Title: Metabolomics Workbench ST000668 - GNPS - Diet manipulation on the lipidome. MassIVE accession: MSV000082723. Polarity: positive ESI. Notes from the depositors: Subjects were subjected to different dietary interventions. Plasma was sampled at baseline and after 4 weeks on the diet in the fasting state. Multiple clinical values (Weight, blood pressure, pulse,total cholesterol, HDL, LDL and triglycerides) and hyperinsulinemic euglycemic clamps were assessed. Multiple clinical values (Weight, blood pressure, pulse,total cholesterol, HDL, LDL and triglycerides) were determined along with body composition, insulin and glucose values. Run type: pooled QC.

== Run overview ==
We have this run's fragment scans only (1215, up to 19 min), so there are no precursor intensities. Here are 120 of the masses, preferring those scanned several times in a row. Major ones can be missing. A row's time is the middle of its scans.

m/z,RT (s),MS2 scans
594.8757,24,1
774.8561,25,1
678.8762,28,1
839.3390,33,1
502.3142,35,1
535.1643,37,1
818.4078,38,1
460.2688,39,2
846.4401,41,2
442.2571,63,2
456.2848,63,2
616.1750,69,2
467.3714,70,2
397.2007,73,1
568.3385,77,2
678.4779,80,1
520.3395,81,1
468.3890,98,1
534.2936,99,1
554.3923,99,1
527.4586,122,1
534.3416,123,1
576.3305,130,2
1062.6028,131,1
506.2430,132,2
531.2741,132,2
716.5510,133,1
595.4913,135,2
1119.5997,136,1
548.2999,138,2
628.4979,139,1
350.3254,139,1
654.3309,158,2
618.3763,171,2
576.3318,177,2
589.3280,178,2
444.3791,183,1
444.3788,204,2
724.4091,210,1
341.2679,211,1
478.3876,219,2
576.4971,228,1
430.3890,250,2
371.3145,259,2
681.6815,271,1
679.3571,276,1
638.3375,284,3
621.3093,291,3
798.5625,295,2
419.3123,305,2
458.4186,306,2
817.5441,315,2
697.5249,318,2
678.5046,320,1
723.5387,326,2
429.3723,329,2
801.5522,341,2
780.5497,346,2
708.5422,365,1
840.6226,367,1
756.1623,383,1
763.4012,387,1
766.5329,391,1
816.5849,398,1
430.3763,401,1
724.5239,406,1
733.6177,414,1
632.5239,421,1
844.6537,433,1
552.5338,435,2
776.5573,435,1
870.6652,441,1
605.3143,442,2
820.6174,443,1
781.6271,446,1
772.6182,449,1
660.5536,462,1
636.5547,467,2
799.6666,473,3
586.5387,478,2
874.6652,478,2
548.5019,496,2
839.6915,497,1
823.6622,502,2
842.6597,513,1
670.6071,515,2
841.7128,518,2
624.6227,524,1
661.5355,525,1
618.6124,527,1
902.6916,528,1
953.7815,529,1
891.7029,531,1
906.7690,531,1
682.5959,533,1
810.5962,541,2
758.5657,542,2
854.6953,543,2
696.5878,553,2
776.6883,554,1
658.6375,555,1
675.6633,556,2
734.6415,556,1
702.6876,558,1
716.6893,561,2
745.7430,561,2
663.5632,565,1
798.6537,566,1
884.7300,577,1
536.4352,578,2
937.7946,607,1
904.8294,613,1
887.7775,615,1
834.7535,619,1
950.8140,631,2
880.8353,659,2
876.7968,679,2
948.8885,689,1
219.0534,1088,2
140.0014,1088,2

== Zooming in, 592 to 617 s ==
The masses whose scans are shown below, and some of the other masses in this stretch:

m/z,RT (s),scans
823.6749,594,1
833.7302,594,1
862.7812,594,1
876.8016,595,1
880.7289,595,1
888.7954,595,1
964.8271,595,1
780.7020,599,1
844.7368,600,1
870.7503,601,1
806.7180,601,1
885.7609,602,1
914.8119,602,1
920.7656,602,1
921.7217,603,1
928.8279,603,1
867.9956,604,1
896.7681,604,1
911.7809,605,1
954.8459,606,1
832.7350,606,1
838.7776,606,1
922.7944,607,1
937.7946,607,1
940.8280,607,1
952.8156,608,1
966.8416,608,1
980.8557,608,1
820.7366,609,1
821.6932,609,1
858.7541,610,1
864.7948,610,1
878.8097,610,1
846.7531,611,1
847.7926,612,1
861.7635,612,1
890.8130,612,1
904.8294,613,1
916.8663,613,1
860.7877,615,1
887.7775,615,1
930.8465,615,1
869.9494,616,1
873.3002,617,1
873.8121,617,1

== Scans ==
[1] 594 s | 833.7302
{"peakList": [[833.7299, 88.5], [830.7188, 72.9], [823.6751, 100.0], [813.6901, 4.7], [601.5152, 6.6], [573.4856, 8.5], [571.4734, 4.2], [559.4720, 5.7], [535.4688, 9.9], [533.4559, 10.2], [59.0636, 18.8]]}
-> Ion formula probably C51H97N2O6+. Another ion of the same compound would help confirm this.

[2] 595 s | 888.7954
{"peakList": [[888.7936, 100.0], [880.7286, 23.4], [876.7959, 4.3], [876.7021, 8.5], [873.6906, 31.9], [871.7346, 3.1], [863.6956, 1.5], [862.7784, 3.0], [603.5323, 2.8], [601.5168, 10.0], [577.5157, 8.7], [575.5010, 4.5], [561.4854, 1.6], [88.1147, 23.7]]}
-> Ion formula probably C56H106NO6+.

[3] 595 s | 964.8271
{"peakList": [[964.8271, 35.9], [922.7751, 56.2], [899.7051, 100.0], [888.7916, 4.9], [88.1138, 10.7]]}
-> Ion formula probably C62H110NO6+. This scan alone may not settle the call. Some main peaks are unassigned, so the spectrum may be mixed.

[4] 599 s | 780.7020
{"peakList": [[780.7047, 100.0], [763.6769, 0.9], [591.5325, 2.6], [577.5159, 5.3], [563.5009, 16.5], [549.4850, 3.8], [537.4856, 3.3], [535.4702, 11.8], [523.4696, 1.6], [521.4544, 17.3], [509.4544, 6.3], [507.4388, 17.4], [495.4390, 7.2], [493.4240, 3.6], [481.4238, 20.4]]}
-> Level 3: TG 45:1 | C48H90O6 | [M+NH4]+. Only the total of carbons and double bonds is known.
Peak assignments: m/z 481.4238 C30H57O4+; m/z 493.4240 C31H57O4+; m/z 495.4390 C31H59O4+; m/z 507.4388 C32H59O4+; m/z 509.4544 C32H61O4+; m/z 521.4544 C33H61O4+; m/z 523.4696 C33H63O4+; m/z 535.4702 C34H63O4+; m/z 537.4856 C34H65O4+; m/z 549.4850 C35H65O4+; m/z 563.5009 C36H67O4+; m/z 577.5159 C37H69O4+; m/z 591.5325 C38H71O4+; m/z 763.6769 C48H91O6+ (loss of NH3); m/z 780.7047 C48H94NO6+ precursor

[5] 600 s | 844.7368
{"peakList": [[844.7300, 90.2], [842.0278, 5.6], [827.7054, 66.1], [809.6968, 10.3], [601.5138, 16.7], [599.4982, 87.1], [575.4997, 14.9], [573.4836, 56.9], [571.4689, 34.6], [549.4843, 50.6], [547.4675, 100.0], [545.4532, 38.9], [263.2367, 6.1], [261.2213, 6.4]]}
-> triacylglycerol; TG 50:4; C53H94O6; [M+NH4]+.
Peak assignments: m/z 261.2213 C18H29O+; m/z 263.2367 C18H31O+; m/z 545.4532 C35H61O4+; m/z 547.4675 C35H63O4+; m/z 549.4843 C35H65O4+; m/z 571.4689 C37H63O4+; m/z 573.4836 C37H65O4+; m/z 575.4997 C37H67O4+; m/z 599.4982 C39H67O4+; m/z 601.5138 C39H69O4+; m/z 809.6968 C53H93O5+ (loss of H2O + NH3); m/z 827.7054 C53H95O6+ (loss of NH3); m/z 844.7300 C53H98NO6+ precursor

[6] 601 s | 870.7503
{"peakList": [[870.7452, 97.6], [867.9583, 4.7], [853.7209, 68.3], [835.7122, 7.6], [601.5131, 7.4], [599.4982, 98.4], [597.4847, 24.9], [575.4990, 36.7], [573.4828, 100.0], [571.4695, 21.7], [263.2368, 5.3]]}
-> [M+NH4]+ of TG 52:5, C55H96O6 (rule-based lipid annotation).
Peak assignments: m/z 263.2368 C18H31O+; m/z 571.4695 C37H63O4+; m/z 573.4828 C37H65O4+; m/z 575.4990 C37H67O4+; m/z 597.4847 C39H65O4+; m/z 599.4982 C39H67O4+; m/z 601.5131 C39H69O4+; m/z 835.7122 C55H95O5+ (loss of H2O + NH3); m/z 853.7209 C55H97O6+ (loss of NH3); m/z 870.7452 C55H100NO6+ precursor

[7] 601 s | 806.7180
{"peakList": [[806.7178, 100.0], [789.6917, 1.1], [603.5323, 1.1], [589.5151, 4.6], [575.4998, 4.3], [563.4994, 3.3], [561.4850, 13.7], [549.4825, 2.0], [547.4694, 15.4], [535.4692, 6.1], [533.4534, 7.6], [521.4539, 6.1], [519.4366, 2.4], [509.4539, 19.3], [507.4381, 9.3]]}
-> Level 3: TG 47:2 | C50H92O6 | [M+NH4]+.
Peak assignments: m/z 507.4381 C32H59O4+; m/z 509.4539 C32H61O4+; m/z 519.4366 C33H59O4+; m/z 521.4539 C33H61O4+; m/z 533.4534 C34H61O4+; m/z 535.4692 C34H63O4+; m/z 547.4694 C35H63O4+; m/z 549.4825 C35H65O4+; m/z 561.4850 C36H65O4+; m/z 563.4994 C36H67O4+; m/z 575.4998 C37H67O4+; m/z 589.5151 C38H69O4+; m/z 603.5323 C39H71O4+; m/z 789.6917 C50H93O6+ (loss of NH3); m/z 806.7178 C50H96NO6+ precursor

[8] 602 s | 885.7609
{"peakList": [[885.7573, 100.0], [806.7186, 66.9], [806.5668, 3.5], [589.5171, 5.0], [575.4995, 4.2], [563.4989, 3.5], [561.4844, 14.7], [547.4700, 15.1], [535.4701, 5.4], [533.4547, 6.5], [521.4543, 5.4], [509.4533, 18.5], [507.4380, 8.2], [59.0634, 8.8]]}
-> Ion formula probably C55H101N2O6+. Another ion of the same compound would help confirm this.
Peak assignments: m/z 509.4533 C32H61O4+; m/z 806.7186 C50H96NO6+ (loss of C5H5N); m/z 885.7573 C55H101N2O6+ precursor

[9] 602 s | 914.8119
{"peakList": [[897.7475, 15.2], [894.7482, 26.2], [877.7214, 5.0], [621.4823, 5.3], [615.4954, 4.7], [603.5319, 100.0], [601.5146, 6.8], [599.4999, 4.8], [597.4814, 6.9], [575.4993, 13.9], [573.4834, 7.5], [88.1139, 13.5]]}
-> Ion C58H108NO6+, likely [M+NH4]+ of C58H104O6; structure open. Class: Glycerolipids.
Peak assignments: m/z 573.4834 C37H65O4+; m/z 575.4993 C37H67O4+; m/z 599.4999 C39H67O4+; m/z 601.5146 C39H69O4+; m/z 603.5319 C39H71O4+; m/z 615.4954 C39H67O5+

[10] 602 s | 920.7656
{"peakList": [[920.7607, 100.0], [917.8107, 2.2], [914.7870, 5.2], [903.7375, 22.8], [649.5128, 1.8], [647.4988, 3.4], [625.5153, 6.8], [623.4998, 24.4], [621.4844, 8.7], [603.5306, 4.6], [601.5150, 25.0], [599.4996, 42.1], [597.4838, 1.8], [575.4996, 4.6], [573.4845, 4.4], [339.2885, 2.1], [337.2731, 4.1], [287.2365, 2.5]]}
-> Lipid: TG 56:8 (C59H98O6, [M+NH4]+). Only the total of carbons and double bonds is known.
Peak assignments: m/z 287.2365 C20H31O+; m/z 337.2731 C21H37O3+; m/z 339.2885 C21H39O3+; m/z 573.4845 C37H65O4+; m/z 575.4996 C37H67O4+; m/z 597.4838 C39H65O4+; m/z 599.4996 C39H67O4+; m/z 601.5150 C39H69O4+; m/z 603.5306 C39H71O4+; m/z 621.4844 C41H65O4+; m/z 623.4998 C41H67O4+; m/z 625.5153 C41H69O4+; m/z 647.4988 C43H67O4+; m/z 649.5128 C43H69O4+; m/z 903.7375 C59H99O6+ (loss of NH3); m/z 920.7607 C59H102NO6+ precursor

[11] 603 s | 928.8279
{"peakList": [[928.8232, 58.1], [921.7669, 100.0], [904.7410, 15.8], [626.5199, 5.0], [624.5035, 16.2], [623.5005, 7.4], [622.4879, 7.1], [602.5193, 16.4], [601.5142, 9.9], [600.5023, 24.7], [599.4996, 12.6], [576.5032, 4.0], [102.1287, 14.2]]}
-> Ion formula probably C59H110NO6+.

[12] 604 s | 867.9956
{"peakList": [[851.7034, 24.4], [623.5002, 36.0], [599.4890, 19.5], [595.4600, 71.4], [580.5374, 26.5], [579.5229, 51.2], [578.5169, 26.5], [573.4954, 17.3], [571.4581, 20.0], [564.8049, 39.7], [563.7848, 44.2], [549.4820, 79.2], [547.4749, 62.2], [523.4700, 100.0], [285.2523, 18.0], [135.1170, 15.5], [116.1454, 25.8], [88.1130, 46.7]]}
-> Fragments with one fitting formula: 135.1170 C10H15+, 88.1130 C5H14N+. No confident formula. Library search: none.

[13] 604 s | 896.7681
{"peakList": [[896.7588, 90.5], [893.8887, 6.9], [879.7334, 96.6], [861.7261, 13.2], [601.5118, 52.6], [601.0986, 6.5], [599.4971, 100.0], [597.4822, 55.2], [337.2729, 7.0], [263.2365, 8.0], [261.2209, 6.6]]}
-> The ion is best explained as C57H102NO6+.
Peak assignments: m/z 261.2209 C18H29O+; m/z 263.2365 C18H31O+; m/z 337.2729 C21H37O3+; m/z 597.4822 C39H65O4+; m/z 861.7261 C57H97O5+ (loss of H2O + NH3)

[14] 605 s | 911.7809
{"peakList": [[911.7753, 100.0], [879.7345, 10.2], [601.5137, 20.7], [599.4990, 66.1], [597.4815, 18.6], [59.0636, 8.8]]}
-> The ion is C57H103N2O6+. Another ion of the same compound would help confirm this.
Peak assignments: m/z 597.4815 C34H65N2O6+; m/z 911.7753 C57H103N2O6+ precursor

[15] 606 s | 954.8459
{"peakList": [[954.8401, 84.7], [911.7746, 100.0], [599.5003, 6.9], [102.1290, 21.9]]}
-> The ion is C61H112NO6+. This scan alone may not settle the call.

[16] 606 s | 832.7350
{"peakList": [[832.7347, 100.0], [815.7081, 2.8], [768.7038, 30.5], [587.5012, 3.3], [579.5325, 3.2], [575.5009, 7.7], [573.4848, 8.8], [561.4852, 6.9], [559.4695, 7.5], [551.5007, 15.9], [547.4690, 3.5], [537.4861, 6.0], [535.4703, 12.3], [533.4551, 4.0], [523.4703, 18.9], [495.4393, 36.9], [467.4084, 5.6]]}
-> The ion is C52H98NO6+. Class: Glycerolipids.
Peak assignments: m/z 467.4084 C29H55O4+; m/z 495.4393 C31H59O4+; m/z 523.4703 C33H63O4+; m/z 533.4551 C34H61O4+; m/z 535.4703 C34H63O4+; m/z 537.4861 C34H65O4+; m/z 547.4690 C35H63O4+; m/z 551.5007 C35H67O4+; m/z 559.4695 C36H63O4+; m/z 561.4852 C36H65O4+; m/z 573.4848 C37H65O4+; m/z 575.5009 C37H67O4+; m/z 579.5325 C37H71O4+; m/z 587.5012 C38H67O4+; m/z 768.7038 C47H94NO6+ (loss of C5H4); m/z 815.7081 C52H95O6+ (loss of NH3); m/z 832.7347 C52H98NO6+ precursor

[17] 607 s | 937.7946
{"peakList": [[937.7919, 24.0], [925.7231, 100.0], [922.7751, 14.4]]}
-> The ion is C59H105N2O6+. Another ion of the same compound would help confirm this. Some main peaks are unassigned, so the spectrum may be mixed.

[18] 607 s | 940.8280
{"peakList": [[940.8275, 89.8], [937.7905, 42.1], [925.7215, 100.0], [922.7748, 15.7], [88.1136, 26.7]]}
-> Ion formula probably C60H110NO6+. This scan alone may not settle the call. Some main peaks are unassigned, so the spectrum may be mixed.

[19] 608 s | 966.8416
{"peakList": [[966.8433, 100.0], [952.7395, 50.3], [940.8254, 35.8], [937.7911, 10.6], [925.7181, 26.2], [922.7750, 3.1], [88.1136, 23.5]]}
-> Ion formula probably C62H112NO6+. This scan alone may not settle the call.

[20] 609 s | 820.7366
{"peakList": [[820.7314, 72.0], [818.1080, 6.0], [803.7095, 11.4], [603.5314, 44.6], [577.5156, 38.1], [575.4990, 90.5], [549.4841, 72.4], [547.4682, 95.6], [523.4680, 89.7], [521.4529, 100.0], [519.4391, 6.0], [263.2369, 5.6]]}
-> Level 3: TG 48:2 | C51H94O6 | [M+NH4]+. Only the total of carbons and double bonds is known.
Peak assignments: m/z 263.2369 C18H31O+; m/z 519.4391 C33H59O4+; m/z 521.4529 C33H61O4+; m/z 523.4680 C33H63O4+; m/z 547.4682 C35H63O4+; m/z 549.4841 C35H65O4+; m/z 575.4990 C37H67O4+; m/z 577.5156 C37H69O4+; m/z 603.5314 C39H71O4+; m/z 803.7095 C51H95O6+ (loss of NH3); m/z 820.7314 C51H98NO6+ precursor

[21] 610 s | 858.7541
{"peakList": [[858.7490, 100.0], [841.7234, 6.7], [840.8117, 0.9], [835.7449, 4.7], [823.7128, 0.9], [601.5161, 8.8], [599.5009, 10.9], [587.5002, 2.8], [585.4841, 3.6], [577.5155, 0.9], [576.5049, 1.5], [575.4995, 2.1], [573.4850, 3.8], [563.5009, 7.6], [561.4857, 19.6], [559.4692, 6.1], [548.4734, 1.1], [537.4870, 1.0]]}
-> Lipid: TG 51:4 (C54H96O6, [M+NH4]+).
Peak assignments: m/z 537.4870 C34H65O4+; m/z 559.4692 C36H63O4+; m/z 561.4857 C36H65O4+; m/z 563.5009 C36H67O4+; m/z 573.4850 C37H65O4+; m/z 575.4995 C37H67O4+; m/z 577.5155 C37H69O4+; m/z 585.4841 C38H65O4+; m/z 587.5002 C38H67O4+; m/z 599.5009 C39H67O4+; m/z 601.5161 C39H69O4+; m/z 823.7128 C54H95O5+ (loss of H2O + NH3); m/z 841.7234 C54H97O6+ (loss of NH3); m/z 858.7490 C54H100NO6+ precursor

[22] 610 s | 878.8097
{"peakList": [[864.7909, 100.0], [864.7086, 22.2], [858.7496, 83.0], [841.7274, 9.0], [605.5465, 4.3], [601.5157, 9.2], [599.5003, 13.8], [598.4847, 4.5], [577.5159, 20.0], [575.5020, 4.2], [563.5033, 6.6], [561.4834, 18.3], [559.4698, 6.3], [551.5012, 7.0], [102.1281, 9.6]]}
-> Ion formula probably C55H108NO6+.

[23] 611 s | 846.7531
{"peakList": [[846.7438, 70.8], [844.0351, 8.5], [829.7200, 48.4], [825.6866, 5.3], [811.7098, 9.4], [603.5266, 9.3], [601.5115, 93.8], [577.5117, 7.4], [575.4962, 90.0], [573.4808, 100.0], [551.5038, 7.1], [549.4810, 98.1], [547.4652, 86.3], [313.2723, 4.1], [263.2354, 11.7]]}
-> Formula only (level 4): ion C53H100NO6+; adduct uncertain.
Peak assignments: m/z 263.2354 C18H31O+; m/z 313.2723 C19H37O3+; m/z 551.5038 C35H67O4+; m/z 811.7098 C53H95O5+ (loss of H2O + NH3); m/z 829.7200 C53H97O6+ (loss of NH3)

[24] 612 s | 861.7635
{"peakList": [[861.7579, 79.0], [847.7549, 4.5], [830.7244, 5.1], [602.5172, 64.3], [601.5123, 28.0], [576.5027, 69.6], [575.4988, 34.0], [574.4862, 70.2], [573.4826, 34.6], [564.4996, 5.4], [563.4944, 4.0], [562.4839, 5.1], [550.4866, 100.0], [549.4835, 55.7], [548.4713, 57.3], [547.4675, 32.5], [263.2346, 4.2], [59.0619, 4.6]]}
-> No confident formula. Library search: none. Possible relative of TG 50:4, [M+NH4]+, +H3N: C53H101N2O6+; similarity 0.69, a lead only.

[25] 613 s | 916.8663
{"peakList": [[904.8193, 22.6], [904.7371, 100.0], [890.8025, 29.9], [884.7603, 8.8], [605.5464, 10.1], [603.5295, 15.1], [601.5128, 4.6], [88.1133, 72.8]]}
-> Ion formula probably C59H114NO5+.

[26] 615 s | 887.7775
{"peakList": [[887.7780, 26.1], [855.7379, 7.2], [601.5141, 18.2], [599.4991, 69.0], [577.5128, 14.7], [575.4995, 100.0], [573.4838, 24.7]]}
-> The ion is C55H103N2O6+. Another ion of the same compound would help confirm this.
Peak assignments: m/z 577.5128 C32H69N2O6+; m/z 887.7780 C55H103N2O6+ precursor

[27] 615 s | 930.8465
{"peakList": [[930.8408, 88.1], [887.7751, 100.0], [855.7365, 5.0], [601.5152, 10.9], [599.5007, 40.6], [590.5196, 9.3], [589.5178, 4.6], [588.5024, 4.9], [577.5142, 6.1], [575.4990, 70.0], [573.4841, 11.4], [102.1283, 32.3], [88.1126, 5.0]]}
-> Ion formula probably C59H112NO6+.

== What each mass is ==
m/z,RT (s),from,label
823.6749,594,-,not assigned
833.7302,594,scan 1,tentatively C51H97N2O6+
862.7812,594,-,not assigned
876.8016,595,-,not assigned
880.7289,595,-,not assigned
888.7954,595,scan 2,tentatively C56H106NO6+
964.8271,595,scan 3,tentatively C62H110NO6+ (the spectrum may be mixed)
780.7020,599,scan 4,"TG 45:1, C48H90O6 [M+NH4]+"
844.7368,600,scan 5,"TG 50:4, C53H94O6 [M+NH4]+"
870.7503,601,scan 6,"TG 52:5, C55H96O6 [M+NH4]+"
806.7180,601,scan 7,"TG 47:2, C50H92O6 [M+NH4]+"
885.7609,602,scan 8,tentatively C55H101N2O6+
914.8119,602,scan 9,probably C58H104O6 [M+NH4]+
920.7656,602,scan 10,"TG 56:8, C59H98O6 [M+NH4]+"
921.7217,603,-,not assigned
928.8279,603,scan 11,tentatively C59H110NO6+
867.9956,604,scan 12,not assigned
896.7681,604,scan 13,C57H102NO6+
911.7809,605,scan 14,probably C57H103N2O6+
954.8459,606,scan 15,probably C61H112NO6+
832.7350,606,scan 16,C52H98NO6+
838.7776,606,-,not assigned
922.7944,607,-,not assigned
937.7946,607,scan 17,probably C59H105N2O6+ (the spectrum may be mixed)
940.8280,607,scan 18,tentatively C60H110NO6+ (the spectrum may be mixed)
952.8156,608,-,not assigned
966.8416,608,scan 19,tentatively C62H112NO6+
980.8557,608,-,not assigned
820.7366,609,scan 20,"TG 48:2, C51H94O6 [M+NH4]+"
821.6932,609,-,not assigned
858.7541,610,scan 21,"TG 51:4, C54H96O6 [M+NH4]+"
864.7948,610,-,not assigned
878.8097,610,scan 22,tentatively C55H108NO6+
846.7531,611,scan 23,C53H100NO6+
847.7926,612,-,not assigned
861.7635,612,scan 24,not assigned
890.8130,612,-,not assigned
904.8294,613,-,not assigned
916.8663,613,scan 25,tentatively C59H114NO5+
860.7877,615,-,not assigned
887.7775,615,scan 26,probably C55H103N2O6+
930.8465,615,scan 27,tentatively C59H112NO6+
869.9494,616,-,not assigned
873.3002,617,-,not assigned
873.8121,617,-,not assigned